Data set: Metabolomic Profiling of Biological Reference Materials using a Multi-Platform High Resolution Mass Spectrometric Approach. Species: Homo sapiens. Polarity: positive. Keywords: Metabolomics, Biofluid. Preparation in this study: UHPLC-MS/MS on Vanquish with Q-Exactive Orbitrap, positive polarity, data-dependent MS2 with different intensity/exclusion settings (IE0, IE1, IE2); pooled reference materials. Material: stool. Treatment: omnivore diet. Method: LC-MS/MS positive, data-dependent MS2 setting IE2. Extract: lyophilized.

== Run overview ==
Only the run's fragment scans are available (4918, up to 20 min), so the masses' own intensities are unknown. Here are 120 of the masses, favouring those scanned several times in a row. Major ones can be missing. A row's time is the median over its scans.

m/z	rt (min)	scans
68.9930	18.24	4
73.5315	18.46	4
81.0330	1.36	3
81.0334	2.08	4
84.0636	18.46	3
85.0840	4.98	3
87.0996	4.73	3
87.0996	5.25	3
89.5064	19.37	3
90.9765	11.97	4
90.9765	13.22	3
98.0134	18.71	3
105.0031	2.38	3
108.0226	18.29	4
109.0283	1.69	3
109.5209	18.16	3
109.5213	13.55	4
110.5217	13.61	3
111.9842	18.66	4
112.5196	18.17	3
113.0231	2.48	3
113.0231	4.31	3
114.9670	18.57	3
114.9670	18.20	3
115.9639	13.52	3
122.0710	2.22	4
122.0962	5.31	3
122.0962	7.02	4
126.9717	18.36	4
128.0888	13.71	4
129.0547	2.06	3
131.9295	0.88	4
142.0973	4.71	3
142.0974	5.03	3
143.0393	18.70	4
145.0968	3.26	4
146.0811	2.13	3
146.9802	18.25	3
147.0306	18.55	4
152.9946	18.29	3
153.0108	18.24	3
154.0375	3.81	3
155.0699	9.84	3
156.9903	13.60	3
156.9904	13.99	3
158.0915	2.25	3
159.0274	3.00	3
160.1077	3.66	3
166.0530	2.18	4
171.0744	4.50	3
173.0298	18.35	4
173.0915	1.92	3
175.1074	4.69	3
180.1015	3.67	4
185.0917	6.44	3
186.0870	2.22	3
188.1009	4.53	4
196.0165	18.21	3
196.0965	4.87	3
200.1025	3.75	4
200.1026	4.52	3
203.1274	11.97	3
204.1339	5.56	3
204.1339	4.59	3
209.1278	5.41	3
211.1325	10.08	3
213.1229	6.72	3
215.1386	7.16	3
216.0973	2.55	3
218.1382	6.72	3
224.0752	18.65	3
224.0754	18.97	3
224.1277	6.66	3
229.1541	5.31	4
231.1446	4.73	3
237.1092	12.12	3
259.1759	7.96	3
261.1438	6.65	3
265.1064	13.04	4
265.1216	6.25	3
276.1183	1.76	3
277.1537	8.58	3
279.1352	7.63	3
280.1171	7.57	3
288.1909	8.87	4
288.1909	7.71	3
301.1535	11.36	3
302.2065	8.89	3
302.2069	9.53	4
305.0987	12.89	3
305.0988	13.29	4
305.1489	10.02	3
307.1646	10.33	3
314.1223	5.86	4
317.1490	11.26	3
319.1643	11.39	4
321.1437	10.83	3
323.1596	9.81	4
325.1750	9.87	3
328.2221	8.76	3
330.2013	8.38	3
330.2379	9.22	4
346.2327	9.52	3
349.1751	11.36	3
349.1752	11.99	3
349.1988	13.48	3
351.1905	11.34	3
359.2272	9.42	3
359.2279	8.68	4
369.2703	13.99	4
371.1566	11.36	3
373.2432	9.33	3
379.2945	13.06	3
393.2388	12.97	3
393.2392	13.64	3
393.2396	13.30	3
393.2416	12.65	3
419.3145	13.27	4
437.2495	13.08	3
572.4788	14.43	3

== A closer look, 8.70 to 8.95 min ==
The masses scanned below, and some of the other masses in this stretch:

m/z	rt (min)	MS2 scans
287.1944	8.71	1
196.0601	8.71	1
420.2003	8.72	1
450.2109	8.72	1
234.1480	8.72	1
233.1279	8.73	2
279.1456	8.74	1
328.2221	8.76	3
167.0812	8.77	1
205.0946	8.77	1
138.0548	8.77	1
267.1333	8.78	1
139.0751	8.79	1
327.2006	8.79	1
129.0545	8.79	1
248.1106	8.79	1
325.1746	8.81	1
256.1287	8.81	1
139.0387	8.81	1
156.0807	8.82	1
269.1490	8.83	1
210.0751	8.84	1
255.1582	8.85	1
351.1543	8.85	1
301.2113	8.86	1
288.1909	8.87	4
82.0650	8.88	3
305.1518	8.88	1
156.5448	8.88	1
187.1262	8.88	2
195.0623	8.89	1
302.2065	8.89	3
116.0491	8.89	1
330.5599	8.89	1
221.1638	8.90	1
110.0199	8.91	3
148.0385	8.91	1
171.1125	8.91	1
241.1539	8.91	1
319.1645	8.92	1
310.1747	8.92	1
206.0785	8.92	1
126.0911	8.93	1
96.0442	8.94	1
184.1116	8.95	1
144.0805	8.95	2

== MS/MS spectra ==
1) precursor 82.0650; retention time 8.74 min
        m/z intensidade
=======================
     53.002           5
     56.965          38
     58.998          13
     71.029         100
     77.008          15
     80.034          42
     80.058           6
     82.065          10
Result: The ion is C5H8N+. Another ion of the same compound would help confirm this. Much of the strong signal is not assigned to this ion.

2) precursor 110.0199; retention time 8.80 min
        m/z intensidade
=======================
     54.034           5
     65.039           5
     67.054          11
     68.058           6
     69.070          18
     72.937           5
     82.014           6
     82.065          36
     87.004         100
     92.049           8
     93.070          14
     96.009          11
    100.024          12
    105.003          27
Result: Likely inorganic or metal-containing ion. A better scan would help confirm this.

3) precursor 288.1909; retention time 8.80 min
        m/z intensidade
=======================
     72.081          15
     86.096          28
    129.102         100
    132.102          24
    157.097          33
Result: Likely formula C13H25N3O4 ([M+H]+, ion C13H26N3O4+). Class: Carboxylic acids and derivatives.
Structure candidates for C13H25N3O4 [M+H]+, most likely first:
Gly-Val-Leu, CC(C)CC(NC(=O)C(NC(=O)CN)C(C)C)C(=O)O 0.32
Gly-Val-Ile, CCC(C)C(NC(=O)C(NC(=O)CN)C(C)C)C(=O)O 0.07
something else 0.61
Peak assignments:
m/z 157.097 C7H13N2O2+
m/z 132.102 C6H14NO2+
m/z 129.102 C6H13N2O+
m/z 86.096 C5H12N+
m/z 72.081 C4H10N+

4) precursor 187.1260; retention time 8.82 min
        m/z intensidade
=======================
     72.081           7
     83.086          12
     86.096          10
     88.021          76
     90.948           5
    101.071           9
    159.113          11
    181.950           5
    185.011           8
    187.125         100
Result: Tentatively 3-cyclohexyl-1,1-dimethylthiourea, CN(C)C(=S)NC1CCCCC1 or a related isomer (C9H18N2S, [M+H]+).
Structure candidates for C9H18N2S [M+H]+, most likely first:
3-cyclohexyl-1,1-dimethylthiourea, CN(C)C(=S)NC1CCCCC1 0.37
something else 0.63
Peak assignments:
m/z 187.125 C9H19N2S+ (precursor)
m/z 88.021 C3H6NS+ (C6H13N lost)
m/z 86.096 C5H12N+
m/z 83.086 C6H11+
m/z 72.081 C4H10N+

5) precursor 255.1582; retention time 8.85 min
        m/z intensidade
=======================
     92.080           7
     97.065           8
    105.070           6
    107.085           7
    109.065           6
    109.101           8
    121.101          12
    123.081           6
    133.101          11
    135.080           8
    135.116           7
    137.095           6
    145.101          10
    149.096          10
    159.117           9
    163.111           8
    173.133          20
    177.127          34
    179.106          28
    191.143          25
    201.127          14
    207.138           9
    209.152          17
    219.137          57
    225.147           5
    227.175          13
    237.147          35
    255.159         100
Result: Likely formula C14H22O4 ([M+H]+, ion C14H23O4+).
Peak assignments:
m/z 255.159 C14H23O4+ (precursor)
m/z 219.137 C14H19O2+ (2 H2O lost)
m/z 209.152 C13H21O2+ (CH2O2 lost)
m/z 207.138 C13H19O2+ (CH4O2 lost)
m/z 201.127 C14H17O+ (3 H2O lost)
m/z 191.143 C13H19O+ (CH2O2 + H2O lost)
m/z 179.106 C11H15O2+ (C3H8O2 lost)
m/z 177.127 C12H17O+ (C2H6O3 lost)
m/z 173.133 C13H17+
m/z 163.111 C11H15O+ (C3H8O3 lost)
m/z 159.117 C12H15+
m/z 149.096 C10H13O+
m/z 145.101 C11H13+
m/z 137.095 C9H13O+
m/z 135.116 C10H15+
m/z 135.080 C9H11O+
m/z 133.101 C10H13+
m/z 123.081 C8H11O+
m/z 121.101 C9H13+
m/z 109.101 C8H13+
m/z 109.065 C7H9O+
m/z 107.085 C8H11+
m/z 105.070 C8H9+
m/z 97.065 C6H9O+

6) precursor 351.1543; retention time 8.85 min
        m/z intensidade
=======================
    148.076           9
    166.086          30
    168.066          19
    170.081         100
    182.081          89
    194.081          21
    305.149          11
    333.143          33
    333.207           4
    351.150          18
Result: The ion is C17H23N2O6+.
Peak assignments:
m/z 333.143 C17H21N2O5+ (H2O lost)
m/z 305.149 C16H21N2O4+ (CH2O2 lost)
m/z 194.081 C10H12NO3+
m/z 182.081 C9H12NO3+
m/z 170.081 C8H12NO3+
m/z 168.066 C8H10NO3+
m/z 166.086 C9H12NO2+
m/z 148.076 C9H10NO+

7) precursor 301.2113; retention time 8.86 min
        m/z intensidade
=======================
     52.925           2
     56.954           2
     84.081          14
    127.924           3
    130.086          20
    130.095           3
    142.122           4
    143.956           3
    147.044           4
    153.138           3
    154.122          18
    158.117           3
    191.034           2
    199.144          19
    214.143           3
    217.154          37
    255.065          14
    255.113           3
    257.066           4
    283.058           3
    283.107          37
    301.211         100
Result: The ion is C15H29N2O4+.
Peak assignments:
m/z 301.211 C15H29N2O4+ (precursor)
m/z 217.154 C10H21N2O3+ (C5H8O lost)
m/z 214.143 C11H20NO3+ (C4H9NO lost)
m/z 199.144 C10H19N2O2+
m/z 158.117 C8H16NO2+
m/z 154.122 C9H16NO+
m/z 153.138 C9H17N2+
m/z 147.044 C9H7O2+
m/z 142.122 C8H16NO+
m/z 130.086 C6H12NO2+
m/z 84.081 C5H10N+

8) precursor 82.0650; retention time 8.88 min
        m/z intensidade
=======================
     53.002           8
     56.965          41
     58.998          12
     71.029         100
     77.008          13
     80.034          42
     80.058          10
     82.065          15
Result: The ion is C5H8N+. Another ion of the same compound would help confirm this. Much of the strong signal is not assigned to this ion.

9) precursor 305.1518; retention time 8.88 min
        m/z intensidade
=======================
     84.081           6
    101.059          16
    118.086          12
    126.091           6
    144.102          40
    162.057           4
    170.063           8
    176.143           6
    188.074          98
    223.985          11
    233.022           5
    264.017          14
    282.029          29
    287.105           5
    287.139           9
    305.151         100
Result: Likely formula C13H24N2O4S ([M+H]+, ion C13H25N2O4S+). A better scan would help confirm this.
Peak assignments:
m/z 305.151 C13H25N2O4S+ (precursor)
m/z 188.074 C8H14NO2S+
m/z 176.143 C12H18N+
m/z 170.063 C8H12NOS+
m/z 162.057 C6H12NO2S+
m/z 144.102 C7H14NO2+
m/z 126.091 C7H12NO+
m/z 118.086 C5H12NO2+
m/z 101.059 C5H9O2+
m/z 84.081 C5H10N+

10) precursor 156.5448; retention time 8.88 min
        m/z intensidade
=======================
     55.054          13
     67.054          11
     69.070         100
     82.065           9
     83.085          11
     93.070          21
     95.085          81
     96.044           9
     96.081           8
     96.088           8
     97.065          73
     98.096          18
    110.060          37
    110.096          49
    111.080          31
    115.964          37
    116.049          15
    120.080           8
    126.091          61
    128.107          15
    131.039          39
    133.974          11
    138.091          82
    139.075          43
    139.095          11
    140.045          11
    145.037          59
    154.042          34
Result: No formula scored well. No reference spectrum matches.

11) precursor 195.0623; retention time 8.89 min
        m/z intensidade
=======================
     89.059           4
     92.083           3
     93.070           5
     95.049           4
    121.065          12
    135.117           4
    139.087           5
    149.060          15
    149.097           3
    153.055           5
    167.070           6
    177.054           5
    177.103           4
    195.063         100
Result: The ion is C8H12NaO4+. Another ion of the same compound would help confirm this.

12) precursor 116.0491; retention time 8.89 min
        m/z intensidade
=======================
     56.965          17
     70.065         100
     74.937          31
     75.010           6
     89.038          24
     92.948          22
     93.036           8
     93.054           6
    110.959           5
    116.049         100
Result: The ion is C8H6N+. Possibly formed in the source. Much of the strong signal is not assigned to this ion.

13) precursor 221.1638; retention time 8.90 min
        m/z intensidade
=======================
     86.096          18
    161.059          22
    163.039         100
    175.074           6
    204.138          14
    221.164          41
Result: Tentative composition C13H21N2O+. The call may need more than this one scan. Much of the strong signal is not assigned to this ion.

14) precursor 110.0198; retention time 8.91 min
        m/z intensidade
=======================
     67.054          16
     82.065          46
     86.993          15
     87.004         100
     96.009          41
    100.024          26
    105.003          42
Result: Likely inorganic or metal-containing ion. A better scan would help confirm this.

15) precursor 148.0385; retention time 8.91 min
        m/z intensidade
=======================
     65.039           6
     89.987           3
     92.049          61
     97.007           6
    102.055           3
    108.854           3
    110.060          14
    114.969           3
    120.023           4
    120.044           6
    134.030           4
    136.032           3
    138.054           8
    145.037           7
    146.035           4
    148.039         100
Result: The ion is C8H6NO2+.
Peak assignments:
m/z 120.044 C7H6NO+ (CO lost)
m/z 92.049 C6H6N+ (C2O2 lost)
m/z 65.039 C5H5+ (C3HNO2 lost)

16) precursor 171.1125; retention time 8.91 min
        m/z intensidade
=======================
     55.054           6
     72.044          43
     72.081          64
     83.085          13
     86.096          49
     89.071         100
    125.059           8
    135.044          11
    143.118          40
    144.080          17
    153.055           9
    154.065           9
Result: Likely formula C8H14N2O2 ([M+H]+, ion C8H15N2O2+). Class: Carboxylic acids and derivatives.
Structure candidates for C8H14N2O2 [M+H]+, most likely first:
2-methyl-5-propan-2-yl-2,5-dihydropyrazine-3,6-diol, CC1N=C(O)C(C(C)C)N=C1O 0.18
something else 0.82
Peak assignments:
m/z 143.118 C7H15N2O+ (CO lost)
m/z 125.059 C7H9O2+ (CH6N2 lost)
m/z 89.071 C3H9N2O+ (C5H6O lost)
m/z 86.096 C5H12N+ (C3H3NO2 lost)
m/z 83.085 C6H11+ (C2H4N2O2 lost)
m/z 72.081 C4H10N+ (C4H5NO2 lost)
m/z 72.044 C3H6NO+ (C5H9NO lost)
m/z 55.054 C4H7+

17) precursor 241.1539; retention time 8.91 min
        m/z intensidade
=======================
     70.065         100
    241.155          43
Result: Tentative composition C12H21N2O3+. Class: Carboxylic acids and derivatives.
Peak assignments:
m/z 241.155 C12H21N2O3+ (precursor)
m/z 70.065 C4H8N+

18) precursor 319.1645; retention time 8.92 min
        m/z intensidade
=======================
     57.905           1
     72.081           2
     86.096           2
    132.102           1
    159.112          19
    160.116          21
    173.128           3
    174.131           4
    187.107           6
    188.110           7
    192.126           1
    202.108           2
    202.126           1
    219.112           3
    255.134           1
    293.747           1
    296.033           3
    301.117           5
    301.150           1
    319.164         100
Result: Tentative composition C17H23N2O4+. Another ion of the same compound would help confirm this.

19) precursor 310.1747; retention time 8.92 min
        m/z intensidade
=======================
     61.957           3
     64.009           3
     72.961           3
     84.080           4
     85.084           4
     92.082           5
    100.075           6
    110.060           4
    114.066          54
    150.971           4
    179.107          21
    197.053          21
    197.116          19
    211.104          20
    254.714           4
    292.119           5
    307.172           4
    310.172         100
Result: By mass alone: 114.066 C4H8N3O+, 110.060 C6H8NO+, 100.075 C5H10NO+, 84.080 C5H10N+. No formula scored well. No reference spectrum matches.

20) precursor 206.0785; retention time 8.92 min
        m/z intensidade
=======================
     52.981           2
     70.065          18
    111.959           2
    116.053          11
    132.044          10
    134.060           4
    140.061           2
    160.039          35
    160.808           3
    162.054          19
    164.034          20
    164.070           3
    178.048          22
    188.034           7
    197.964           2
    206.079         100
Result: Tentative composition C9H13NNaO3+. Another ion of the same compound would help confirm this.

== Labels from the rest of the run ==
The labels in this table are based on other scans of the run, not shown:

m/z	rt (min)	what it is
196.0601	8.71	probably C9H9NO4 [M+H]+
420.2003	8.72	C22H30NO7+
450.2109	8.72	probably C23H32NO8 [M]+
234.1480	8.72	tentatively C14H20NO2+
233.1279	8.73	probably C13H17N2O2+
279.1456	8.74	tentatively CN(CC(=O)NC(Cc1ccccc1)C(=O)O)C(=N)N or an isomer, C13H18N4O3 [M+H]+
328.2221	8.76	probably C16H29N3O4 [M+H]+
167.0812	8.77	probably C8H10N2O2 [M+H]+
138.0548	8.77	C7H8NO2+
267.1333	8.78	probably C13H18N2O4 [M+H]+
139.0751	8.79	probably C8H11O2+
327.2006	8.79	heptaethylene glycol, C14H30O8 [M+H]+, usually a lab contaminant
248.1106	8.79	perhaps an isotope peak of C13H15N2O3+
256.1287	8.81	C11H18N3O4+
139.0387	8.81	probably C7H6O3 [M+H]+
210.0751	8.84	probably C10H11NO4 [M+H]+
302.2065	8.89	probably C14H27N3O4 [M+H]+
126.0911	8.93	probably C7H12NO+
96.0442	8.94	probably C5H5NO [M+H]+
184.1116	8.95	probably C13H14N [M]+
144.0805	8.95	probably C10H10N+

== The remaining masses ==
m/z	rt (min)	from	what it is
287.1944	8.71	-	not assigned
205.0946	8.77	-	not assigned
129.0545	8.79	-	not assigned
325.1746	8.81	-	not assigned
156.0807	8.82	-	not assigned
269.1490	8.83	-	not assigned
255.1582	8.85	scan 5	probably C14H22O4 [M+H]+
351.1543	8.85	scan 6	C17H23N2O6+
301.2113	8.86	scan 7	C15H29N2O4+
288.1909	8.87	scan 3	probably C13H25N3O4 [M+H]+
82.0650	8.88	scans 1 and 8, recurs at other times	probably C5H8N+ (the spectrum may be mixed) (perhaps background, or a peak's tail)
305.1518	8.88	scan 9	probably C13H24N2O4S [M+H]+
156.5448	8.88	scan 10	not assigned
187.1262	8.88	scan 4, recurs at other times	tentatively 3-cyclohexyl-1,1-dimethylthiourea or an isomer, C9H18N2S [M+H]+ (perhaps background, or a peak's tail)
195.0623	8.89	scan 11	probably C8H12NaO4+
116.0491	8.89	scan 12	probably C8H6N+ (the spectrum may be mixed)
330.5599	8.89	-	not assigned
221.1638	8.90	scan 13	tentatively C13H21N2O+ (the spectrum may be mixed)
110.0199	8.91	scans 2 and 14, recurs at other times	probably an inorganic or metal-containing ion (perhaps background, or a peak's tail)
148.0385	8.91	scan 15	C8H6NO2+
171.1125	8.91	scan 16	probably C8H14N2O2 [M+H]+
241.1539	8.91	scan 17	tentatively C12H21N2O3+
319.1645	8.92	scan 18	tentatively C17H23N2O4+
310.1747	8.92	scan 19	not assigned
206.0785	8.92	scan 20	tentatively C9H13NNaO3+